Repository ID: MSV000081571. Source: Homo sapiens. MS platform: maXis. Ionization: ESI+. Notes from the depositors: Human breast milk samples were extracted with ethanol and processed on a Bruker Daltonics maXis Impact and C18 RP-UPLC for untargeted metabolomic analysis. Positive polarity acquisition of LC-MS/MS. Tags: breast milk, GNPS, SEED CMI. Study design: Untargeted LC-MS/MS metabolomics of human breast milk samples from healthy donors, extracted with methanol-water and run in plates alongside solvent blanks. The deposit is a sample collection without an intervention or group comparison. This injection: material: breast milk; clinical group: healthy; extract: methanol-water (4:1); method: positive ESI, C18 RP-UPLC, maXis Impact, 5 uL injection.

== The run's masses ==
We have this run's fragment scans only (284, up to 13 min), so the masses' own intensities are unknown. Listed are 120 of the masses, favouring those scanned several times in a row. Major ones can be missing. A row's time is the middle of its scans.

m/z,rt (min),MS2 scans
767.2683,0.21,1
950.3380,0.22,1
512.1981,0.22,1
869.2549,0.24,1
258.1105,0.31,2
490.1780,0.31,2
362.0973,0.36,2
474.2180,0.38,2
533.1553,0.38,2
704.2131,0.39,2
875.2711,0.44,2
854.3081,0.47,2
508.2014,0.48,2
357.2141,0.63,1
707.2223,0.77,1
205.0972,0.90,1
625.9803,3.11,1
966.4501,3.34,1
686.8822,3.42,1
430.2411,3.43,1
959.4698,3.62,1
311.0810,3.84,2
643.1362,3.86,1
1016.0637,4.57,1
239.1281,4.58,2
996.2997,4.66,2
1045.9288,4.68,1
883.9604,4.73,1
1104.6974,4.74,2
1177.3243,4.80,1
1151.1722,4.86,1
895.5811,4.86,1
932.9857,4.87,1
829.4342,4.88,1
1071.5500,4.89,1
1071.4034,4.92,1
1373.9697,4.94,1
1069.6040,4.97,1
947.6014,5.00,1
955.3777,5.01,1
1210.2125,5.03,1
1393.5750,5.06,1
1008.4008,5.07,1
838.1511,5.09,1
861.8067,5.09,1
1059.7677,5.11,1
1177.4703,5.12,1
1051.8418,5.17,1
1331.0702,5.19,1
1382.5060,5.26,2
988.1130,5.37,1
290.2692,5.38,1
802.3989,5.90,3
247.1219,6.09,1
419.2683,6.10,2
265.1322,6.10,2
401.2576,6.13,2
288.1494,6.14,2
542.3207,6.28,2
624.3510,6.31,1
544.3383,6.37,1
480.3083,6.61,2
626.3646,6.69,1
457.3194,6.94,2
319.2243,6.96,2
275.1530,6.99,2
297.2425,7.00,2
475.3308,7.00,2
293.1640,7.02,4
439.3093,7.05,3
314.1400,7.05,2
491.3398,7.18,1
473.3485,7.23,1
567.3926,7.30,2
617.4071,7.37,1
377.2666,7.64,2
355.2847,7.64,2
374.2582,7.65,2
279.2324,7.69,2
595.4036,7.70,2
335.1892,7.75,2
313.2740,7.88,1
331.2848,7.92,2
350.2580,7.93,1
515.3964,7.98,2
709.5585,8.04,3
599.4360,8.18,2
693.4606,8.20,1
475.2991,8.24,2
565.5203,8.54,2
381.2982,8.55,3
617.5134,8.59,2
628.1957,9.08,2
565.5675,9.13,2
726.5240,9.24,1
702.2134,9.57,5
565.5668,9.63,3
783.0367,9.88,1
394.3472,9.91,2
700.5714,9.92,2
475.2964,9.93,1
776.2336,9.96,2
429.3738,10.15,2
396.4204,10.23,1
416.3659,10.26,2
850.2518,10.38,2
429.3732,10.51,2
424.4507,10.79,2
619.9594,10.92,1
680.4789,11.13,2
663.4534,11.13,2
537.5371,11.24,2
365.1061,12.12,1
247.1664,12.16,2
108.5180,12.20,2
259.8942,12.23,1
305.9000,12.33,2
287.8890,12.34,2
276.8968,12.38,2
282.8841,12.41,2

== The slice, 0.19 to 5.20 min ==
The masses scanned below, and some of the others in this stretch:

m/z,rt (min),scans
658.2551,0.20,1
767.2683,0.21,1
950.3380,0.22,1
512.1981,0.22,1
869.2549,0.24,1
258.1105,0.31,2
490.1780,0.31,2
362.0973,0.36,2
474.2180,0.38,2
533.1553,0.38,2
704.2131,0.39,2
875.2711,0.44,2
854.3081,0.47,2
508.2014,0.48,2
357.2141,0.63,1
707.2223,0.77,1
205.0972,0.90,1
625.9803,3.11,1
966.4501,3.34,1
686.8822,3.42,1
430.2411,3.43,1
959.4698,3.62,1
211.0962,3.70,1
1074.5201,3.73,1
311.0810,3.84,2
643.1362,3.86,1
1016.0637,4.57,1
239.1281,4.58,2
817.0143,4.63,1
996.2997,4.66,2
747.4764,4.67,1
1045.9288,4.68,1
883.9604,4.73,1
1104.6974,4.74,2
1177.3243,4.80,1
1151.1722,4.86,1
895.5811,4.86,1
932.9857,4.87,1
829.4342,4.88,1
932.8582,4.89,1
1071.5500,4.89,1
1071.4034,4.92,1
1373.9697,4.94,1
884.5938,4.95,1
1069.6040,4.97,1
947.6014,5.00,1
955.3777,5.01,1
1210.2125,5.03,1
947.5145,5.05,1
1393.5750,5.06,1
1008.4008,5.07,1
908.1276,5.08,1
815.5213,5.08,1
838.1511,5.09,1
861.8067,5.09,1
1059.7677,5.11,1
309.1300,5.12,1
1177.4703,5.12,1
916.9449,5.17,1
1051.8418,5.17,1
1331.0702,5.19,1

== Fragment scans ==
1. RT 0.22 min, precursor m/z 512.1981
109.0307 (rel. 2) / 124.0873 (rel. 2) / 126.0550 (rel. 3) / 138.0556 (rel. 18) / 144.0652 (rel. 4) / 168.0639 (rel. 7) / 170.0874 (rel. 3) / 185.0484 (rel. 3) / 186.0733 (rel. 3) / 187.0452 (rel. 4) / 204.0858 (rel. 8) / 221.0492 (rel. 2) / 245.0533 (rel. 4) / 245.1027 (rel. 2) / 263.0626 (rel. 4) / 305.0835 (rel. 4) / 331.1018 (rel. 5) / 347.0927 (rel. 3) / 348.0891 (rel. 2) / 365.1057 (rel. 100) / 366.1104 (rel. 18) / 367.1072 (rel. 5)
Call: Composition C20H34NO14+; not identified further. This scan alone may not settle the call.

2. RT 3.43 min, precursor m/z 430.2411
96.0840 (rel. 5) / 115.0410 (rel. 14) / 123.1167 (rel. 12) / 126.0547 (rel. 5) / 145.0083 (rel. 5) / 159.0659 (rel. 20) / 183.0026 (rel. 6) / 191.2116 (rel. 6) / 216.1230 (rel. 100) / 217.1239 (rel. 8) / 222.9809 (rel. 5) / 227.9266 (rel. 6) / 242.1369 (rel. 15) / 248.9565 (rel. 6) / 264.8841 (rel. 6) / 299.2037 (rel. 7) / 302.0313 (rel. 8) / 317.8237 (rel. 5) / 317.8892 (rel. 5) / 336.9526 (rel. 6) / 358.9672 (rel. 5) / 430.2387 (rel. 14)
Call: Ion formula probably C21H36NO8+. This scan alone may not settle the call. Confidence 0.77.
Peaks: m/z 115.0410 C8H5N+• | m/z 123.1167 C9H15+ | m/z 126.0547 C6H8NO2+ | m/z 159.0659 C7H11O4+ | m/z 216.1230 C10H18NO4+

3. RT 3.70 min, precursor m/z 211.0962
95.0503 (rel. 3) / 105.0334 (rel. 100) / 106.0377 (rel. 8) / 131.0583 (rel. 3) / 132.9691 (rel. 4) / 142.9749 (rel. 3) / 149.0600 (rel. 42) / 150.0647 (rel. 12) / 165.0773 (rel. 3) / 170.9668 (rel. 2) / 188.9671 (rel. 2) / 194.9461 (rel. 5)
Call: [M+H]+ of C11H14O4; best candidate, uncertain: 2-(2-Hydroxyethoxy)ethyl benzoate, O=C(OCCOCCO)c1ccccc1. This scan alone may not settle the call. Confidence 0.66.
Peaks: m/z 105.0334 C7H5O+ | m/z 149.0600 C9H9O2+ loss of C2H6O2
Ranked candidates for C11H14O4 [M+H]+: 2-(2-Hydroxyethoxy)ethyl benzoate, O=C(OCCOCCO)c1ccccc1 0.66 | none of these 0.34

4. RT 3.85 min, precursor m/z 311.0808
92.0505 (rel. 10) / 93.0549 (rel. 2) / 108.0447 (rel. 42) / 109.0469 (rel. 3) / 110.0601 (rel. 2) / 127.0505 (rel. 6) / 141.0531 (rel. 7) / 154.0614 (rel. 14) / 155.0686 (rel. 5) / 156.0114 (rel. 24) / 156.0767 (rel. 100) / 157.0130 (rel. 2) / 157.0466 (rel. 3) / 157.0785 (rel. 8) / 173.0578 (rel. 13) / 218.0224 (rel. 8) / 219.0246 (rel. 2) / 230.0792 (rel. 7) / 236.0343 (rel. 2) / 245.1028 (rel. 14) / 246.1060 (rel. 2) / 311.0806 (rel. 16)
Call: Likely Sulfadimethoxine, COc1cc(NS(=O)(=O)c2ccc(N)cc2)nc(OC)n1 (C12H14N4O4S, [M+H]+). Confidence 0.78.
Peaks: m/z 92.0505 C6H6N+ (*c1ccc(N)cc1) | m/z 108.0447 C6H6NO+ | m/z 127.0505 C5H7N2O2+ | m/z 154.0614 C6H8N3O2+ (*Nc1cc(OC)nc(OC)n1) | m/z 156.0114 C6H6NO2S+ (*S(=O)(=O)c1ccc(N)cc1) | m/z 156.0767 C6H10N3O2+ (*Nc1cc(OC)nc(OC)n1) | m/z 173.0578 C9H7N3O+• | m/z 218.0224 C6H8N3O4S+ (*S(=O)(=O)Nc1cc(OC)nc(OC)n1) | m/z 245.1028 C12H13N4O2+ loss of H2O2S | m/z 311.0806 C12H15N4O4S+ precursor
Ranked candidates for C12H14N4O4S [M+H]+: Sulfadimethoxine, COc1cc(NS(=O)(=O)c2ccc(N)cc2)nc(OC)n1 0.78 | sulphamoprine, COc1cc(OC)nc(NS(=O)(=O)c2ccc(N)cc2)n1 0.09 | Sulfadoxine, COc1ncnc(NS(=O)(=O)c2ccc(N)cc2)c1OC 0.05 | none of these 0.08

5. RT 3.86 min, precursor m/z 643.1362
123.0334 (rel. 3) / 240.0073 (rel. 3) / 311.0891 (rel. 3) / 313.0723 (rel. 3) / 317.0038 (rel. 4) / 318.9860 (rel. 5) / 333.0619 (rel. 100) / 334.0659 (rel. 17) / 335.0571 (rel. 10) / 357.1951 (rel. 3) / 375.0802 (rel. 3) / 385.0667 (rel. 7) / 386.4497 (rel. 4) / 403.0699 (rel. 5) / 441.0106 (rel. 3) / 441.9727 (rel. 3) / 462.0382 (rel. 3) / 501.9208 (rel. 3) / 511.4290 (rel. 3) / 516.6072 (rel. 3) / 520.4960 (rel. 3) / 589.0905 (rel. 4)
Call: Elutes with scan 4, and the two masses fit one molecule, C12H14N4O4S, as [M+H]+ there and [2M+Na]+ here. That would make the ion C24H28N8NaO8S2+.

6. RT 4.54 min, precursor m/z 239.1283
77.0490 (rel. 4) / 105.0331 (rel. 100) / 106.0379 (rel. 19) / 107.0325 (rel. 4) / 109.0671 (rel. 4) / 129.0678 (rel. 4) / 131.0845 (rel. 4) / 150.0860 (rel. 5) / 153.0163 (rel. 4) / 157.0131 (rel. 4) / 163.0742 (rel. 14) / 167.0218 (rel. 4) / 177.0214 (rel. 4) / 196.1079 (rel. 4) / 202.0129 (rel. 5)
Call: C13H19O4+; most likely C13H18O4 as [M+H]+. No structure assigned. This scan alone may not settle the call. Confidence 0.75.
Peaks: m/z 105.0331 C7H5O+
Ranked candidates for C13H18O4 [M+H]+: 1-(2-hydroxypropoxy)propan-2-yl benzoate, CC(O)COCC(C)OC(=O)c1ccccc1 0.06 | 2-(2-hydroxypropoxy)propyl benzoate, CC(O)COC(C)COC(=O)c1ccccc1 0.05 | 3-(3-hydroxypropoxy)propyl benzoate, O=C(OCCCOCCCO)c1ccccc1 0.04 | none of these 0.85

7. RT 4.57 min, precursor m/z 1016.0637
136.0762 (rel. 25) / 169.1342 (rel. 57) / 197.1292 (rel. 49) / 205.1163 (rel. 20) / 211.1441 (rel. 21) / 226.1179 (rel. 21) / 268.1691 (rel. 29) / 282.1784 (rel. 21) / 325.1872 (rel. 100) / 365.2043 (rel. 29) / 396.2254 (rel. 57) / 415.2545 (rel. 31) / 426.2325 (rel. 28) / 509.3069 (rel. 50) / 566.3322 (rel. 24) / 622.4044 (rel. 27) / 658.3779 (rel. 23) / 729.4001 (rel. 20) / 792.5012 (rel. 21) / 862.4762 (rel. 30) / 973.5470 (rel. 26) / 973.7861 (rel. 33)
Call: By mass alone: 169.1342 C9H17N2O+, 136.0762 C8H10NO+. Possible markers: 136.0762 (tyrosine immonium). No confident formula. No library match.

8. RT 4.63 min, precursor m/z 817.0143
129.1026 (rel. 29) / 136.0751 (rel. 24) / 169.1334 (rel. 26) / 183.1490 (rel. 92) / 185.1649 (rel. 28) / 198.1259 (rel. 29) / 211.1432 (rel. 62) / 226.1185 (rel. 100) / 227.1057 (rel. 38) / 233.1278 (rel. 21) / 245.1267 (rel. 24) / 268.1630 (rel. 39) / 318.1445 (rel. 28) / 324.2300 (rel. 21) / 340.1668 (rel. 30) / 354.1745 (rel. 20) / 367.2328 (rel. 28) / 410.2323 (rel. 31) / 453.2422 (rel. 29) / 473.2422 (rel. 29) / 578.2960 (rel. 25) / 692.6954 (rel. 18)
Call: By mass alone: 129.1026 C6H13N2O+. No confident formula. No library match.

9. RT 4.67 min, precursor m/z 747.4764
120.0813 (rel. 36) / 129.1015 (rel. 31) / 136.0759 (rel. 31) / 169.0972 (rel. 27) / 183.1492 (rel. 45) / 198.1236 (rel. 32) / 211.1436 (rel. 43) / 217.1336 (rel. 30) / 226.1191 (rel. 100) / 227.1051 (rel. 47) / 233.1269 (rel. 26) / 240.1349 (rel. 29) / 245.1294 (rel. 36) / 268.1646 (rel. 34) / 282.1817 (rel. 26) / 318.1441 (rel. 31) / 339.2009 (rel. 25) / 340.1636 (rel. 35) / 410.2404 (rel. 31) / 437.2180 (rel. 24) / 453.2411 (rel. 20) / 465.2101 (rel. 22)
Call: By mass alone: 136.0759 C8H10NO+, 120.0813 C8H10N+. Possible markers: 136.0759 (tyrosine immonium), 120.0813 (phenylalanine immonium). No confident formula. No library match.

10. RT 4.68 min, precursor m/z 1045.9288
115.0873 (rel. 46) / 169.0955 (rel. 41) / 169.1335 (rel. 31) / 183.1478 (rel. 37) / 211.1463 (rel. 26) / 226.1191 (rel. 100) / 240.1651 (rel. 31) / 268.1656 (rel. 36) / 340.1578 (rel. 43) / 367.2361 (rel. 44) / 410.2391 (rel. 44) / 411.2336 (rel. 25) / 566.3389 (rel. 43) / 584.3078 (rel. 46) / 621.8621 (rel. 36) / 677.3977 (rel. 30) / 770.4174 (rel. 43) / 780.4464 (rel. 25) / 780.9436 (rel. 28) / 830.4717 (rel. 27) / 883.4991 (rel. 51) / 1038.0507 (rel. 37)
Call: By mass alone: 115.0873 C5H11N2O+. No confident formula. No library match.

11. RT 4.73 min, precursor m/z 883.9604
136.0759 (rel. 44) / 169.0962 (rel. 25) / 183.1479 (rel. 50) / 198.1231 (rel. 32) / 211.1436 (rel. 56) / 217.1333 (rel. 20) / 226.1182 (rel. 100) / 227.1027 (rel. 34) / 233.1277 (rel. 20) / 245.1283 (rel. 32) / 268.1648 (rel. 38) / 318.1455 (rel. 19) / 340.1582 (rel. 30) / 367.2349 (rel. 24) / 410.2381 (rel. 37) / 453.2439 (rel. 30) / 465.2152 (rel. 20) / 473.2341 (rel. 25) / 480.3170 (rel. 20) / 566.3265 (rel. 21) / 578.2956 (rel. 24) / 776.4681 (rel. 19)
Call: By mass alone: 136.0759 C8H10NO+. Possible markers: 136.0759 (tyrosine immonium). No confident formula. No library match.

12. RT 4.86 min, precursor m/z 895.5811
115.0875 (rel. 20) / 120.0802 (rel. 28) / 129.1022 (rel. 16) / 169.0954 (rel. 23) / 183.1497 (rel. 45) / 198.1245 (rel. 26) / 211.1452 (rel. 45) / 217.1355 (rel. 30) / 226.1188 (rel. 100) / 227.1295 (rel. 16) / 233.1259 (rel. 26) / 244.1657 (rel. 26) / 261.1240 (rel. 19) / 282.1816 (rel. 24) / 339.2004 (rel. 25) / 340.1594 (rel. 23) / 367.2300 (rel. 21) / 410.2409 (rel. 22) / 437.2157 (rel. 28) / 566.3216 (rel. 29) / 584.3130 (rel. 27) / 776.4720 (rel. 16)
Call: By mass alone: 120.0802 C8H10N+, 115.0875 C5H11N2O+. Possible markers: 120.0802 (phenylalanine immonium). No confident formula. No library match.

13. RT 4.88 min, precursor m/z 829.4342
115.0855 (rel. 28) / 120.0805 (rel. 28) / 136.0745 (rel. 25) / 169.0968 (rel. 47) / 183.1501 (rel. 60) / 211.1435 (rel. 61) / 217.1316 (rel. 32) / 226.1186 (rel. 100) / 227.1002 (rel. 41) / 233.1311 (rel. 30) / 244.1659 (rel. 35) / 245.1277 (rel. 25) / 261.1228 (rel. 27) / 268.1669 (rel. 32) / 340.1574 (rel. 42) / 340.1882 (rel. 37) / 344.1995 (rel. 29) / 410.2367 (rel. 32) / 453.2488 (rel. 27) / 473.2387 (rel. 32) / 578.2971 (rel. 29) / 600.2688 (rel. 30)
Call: By mass alone: 120.0805 C8H10N+. Possible markers: 120.0805 (phenylalanine immonium). No confident formula. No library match.

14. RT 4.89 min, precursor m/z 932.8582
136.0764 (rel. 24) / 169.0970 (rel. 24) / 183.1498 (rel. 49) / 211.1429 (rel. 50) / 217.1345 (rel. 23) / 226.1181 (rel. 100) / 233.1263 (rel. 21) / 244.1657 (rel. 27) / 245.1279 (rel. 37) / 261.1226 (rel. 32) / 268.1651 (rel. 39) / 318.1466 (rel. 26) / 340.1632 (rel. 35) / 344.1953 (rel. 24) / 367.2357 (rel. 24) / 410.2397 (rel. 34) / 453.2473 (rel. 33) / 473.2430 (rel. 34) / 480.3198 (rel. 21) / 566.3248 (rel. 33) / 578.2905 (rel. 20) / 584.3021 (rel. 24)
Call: Ion formula probably C59H114NO6+. This scan alone may not settle the call.

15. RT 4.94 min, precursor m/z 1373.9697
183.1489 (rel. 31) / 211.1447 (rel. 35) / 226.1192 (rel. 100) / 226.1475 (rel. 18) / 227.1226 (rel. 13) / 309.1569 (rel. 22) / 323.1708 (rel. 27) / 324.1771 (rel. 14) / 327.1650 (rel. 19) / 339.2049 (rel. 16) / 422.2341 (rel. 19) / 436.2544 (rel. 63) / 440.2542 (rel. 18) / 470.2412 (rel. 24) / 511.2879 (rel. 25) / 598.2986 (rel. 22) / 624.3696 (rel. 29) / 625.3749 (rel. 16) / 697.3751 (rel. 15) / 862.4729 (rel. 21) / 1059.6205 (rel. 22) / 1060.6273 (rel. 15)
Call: No confident formula. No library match.

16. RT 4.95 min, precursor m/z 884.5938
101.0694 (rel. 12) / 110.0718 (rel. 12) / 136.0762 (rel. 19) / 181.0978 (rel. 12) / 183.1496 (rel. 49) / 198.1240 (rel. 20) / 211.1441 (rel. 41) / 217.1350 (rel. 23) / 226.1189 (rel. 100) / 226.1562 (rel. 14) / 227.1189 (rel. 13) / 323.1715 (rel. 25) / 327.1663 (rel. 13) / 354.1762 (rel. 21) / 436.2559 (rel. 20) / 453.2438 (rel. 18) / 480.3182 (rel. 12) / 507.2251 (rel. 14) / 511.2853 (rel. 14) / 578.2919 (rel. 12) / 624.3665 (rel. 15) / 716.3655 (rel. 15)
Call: By mass alone: 136.0762 C8H10NO+. Possible markers: 136.0762 (tyrosine immonium). No confident formula. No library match.

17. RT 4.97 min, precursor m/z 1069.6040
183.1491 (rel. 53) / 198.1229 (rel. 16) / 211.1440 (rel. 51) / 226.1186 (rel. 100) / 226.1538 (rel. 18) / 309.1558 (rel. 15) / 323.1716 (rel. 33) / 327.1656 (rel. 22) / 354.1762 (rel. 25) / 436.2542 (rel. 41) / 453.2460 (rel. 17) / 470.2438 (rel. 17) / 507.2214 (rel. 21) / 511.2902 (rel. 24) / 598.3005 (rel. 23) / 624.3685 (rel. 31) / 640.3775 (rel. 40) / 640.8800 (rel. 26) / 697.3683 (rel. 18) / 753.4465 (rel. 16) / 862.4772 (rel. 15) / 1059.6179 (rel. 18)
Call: No confident formula. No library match.

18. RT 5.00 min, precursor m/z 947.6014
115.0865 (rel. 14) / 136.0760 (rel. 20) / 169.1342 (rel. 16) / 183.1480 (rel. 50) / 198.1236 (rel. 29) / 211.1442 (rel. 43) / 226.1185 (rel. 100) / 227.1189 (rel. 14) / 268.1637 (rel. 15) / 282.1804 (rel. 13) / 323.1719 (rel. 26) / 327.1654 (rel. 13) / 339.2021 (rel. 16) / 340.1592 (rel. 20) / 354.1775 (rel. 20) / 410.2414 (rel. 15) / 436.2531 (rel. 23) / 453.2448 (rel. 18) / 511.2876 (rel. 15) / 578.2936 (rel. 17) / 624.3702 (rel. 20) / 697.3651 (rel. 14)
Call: By mass alone: 169.1342 C9H17N2O+, 136.0760 C8H10NO+, 115.0865 C5H11N2O+. Possible markers: 136.0760 (tyrosine immonium). No confident formula. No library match.

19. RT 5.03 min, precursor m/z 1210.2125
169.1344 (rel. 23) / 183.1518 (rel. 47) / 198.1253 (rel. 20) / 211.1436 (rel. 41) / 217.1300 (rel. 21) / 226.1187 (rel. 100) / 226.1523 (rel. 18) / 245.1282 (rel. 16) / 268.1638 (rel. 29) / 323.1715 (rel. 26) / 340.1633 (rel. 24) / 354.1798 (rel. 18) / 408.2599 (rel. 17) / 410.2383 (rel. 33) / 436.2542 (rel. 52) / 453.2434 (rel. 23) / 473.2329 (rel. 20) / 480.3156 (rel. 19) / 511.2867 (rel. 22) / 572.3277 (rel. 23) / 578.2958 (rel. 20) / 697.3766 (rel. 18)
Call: By mass alone: 169.1344 C9H17N2O+. No confident formula. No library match.

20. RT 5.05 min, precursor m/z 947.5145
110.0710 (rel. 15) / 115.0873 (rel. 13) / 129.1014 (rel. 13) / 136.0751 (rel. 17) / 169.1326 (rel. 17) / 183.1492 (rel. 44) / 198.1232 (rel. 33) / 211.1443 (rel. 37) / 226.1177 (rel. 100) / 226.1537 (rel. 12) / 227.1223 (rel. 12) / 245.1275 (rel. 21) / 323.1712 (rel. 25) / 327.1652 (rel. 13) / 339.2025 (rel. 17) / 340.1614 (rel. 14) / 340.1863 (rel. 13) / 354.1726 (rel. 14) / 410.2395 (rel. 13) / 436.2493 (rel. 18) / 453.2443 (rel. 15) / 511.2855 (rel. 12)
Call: By mass alone: 115.0873 C5H11N2O+, 110.0710 C5H8N3+. No confident formula. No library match.

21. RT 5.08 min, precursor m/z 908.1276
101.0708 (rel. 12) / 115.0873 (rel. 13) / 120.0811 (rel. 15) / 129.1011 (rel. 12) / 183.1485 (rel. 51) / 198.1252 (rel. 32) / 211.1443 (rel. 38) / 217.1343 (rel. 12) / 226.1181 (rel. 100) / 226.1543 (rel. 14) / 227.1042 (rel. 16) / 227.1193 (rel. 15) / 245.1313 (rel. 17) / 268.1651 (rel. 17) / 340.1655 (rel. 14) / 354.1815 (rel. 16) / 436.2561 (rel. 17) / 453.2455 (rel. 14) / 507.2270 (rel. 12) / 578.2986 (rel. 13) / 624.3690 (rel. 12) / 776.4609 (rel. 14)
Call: By mass alone: 120.0811 C8H10N+, 115.0873 C5H11N2O+, 101.0708 C4H9N2O+. Possible markers: 120.0811 (phenylalanine immonium). No confident formula. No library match.

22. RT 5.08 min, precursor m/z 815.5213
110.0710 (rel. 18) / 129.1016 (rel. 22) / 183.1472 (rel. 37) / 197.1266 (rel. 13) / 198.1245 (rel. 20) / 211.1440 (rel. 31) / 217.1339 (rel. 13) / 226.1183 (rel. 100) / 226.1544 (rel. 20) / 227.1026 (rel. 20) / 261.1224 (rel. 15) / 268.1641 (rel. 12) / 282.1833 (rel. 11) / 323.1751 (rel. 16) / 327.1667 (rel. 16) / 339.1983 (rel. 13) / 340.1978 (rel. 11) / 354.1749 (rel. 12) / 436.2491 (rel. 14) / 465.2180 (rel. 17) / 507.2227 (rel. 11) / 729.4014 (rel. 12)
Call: By mass alone: 110.0710 C5H8N3+. Possible markers: 110.0710 (histidine immonium). No confident formula. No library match.

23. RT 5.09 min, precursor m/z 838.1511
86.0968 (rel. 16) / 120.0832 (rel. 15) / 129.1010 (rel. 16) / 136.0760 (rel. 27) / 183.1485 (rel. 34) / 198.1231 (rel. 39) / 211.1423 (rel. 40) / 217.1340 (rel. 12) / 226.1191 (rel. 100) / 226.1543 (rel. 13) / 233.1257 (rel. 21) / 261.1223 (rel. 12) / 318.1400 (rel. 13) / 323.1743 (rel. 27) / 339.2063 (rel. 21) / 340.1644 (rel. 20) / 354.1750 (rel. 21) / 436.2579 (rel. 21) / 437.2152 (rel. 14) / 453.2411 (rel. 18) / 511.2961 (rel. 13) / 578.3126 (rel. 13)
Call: By mass alone: 136.0760 C8H10NO+, 86.0968 C5H12N+. Possible markers: 136.0760 (tyrosine immonium), 86.0968 (leucine or isoleucine immonium). No confident formula. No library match.

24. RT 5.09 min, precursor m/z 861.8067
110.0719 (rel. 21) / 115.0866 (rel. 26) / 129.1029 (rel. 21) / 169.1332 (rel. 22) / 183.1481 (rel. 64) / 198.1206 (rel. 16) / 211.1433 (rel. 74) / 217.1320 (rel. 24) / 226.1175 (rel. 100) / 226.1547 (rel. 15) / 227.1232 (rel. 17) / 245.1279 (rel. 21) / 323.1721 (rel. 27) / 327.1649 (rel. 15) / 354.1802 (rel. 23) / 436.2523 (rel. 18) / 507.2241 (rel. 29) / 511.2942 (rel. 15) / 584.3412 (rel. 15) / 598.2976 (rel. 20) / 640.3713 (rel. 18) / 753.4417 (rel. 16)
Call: By mass alone: 129.1029 C6H13N2O+, 115.0866 C5H11N2O+. No confident formula. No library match.

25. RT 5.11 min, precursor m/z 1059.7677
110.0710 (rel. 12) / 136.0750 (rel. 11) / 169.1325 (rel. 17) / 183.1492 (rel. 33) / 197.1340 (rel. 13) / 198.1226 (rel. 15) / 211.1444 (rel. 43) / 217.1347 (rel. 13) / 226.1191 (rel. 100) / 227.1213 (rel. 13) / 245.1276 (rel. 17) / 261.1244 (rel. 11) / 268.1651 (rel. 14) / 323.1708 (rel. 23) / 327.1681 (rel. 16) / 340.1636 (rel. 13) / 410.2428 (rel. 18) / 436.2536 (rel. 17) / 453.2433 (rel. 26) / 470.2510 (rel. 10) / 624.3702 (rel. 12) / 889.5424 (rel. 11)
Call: By mass alone: 110.0710 C5H8N3+. No confident formula. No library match.

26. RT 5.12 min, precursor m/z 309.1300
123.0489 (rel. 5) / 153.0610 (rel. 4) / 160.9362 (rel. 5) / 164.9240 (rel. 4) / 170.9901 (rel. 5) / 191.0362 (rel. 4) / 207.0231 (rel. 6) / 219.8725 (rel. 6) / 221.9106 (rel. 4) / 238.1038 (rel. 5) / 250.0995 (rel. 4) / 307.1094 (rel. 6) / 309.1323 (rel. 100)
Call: Ion formula probably C14H22NaO6+. Another ion of the same compound would help confirm this.

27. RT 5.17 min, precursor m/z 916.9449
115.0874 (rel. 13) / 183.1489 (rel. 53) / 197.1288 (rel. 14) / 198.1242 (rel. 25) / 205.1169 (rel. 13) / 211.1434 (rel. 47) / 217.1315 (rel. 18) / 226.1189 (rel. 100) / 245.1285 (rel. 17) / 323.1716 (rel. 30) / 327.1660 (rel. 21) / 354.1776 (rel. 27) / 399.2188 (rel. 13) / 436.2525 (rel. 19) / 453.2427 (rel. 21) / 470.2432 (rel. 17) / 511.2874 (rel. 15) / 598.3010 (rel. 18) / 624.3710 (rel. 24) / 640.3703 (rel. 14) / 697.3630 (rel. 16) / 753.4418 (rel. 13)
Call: By mass alone: 115.0874 C5H11N2O+. No confident formula. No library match.

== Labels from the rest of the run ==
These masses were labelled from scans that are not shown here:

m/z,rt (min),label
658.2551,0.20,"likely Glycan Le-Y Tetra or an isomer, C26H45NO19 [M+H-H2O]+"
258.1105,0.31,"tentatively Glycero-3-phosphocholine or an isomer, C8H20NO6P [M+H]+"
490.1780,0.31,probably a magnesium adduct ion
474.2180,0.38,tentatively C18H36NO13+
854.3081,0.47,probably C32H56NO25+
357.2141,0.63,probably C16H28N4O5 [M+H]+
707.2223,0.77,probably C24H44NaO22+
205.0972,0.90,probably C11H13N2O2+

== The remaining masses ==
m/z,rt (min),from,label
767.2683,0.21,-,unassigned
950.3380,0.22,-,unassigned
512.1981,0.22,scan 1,probably C20H34NO14+
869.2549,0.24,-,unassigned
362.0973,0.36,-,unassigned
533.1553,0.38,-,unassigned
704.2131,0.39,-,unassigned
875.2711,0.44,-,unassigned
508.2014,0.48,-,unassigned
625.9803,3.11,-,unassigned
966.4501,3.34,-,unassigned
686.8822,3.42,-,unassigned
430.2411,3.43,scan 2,tentatively C21H36NO8+
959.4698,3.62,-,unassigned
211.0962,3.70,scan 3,"tentatively 2-(2-Hydroxyethoxy)ethyl benzoate, C11H14O4 [M+H]+, usually a lab contaminant"
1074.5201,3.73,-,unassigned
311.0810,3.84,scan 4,"likely Sulfadimethoxine, C12H14N4O4S [M+H]+, often an added standard"
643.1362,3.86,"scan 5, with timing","probably [2M+Na]+ of the molecule that gives 311.0810 (likely Sulfadimethoxine), often an added standard"
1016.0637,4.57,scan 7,unassigned
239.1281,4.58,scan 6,probably C13H18O4 [M+H]+
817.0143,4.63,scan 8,unassigned
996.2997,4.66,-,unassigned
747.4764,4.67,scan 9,unassigned
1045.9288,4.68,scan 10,unassigned
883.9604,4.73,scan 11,unassigned
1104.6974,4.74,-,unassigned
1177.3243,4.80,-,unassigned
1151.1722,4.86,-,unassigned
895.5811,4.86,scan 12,unassigned
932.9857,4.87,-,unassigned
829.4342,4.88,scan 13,unassigned
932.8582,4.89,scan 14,tentatively C59H114NO6+
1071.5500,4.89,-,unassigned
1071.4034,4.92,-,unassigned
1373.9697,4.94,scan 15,unassigned
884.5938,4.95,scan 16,unassigned
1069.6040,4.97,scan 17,unassigned
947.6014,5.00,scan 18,unassigned
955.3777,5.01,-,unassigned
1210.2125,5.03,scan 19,unassigned
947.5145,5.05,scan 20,unassigned
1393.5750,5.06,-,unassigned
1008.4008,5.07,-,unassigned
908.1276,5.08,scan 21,unassigned
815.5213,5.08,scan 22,unassigned
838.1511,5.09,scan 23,unassigned
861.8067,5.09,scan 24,unassigned
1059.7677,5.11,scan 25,unassigned
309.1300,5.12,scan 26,tentatively C14H22NaO6+
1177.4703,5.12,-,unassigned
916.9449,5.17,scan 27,unassigned
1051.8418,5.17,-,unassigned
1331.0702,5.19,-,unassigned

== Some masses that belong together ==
- At 3.84 min, 2 masses probably come from one molecule, likely Sulfadimethoxine (C12H14N4O4S), often an added standard: 311.0810 [M+H]+ and 643.1362 [2M+Na]+.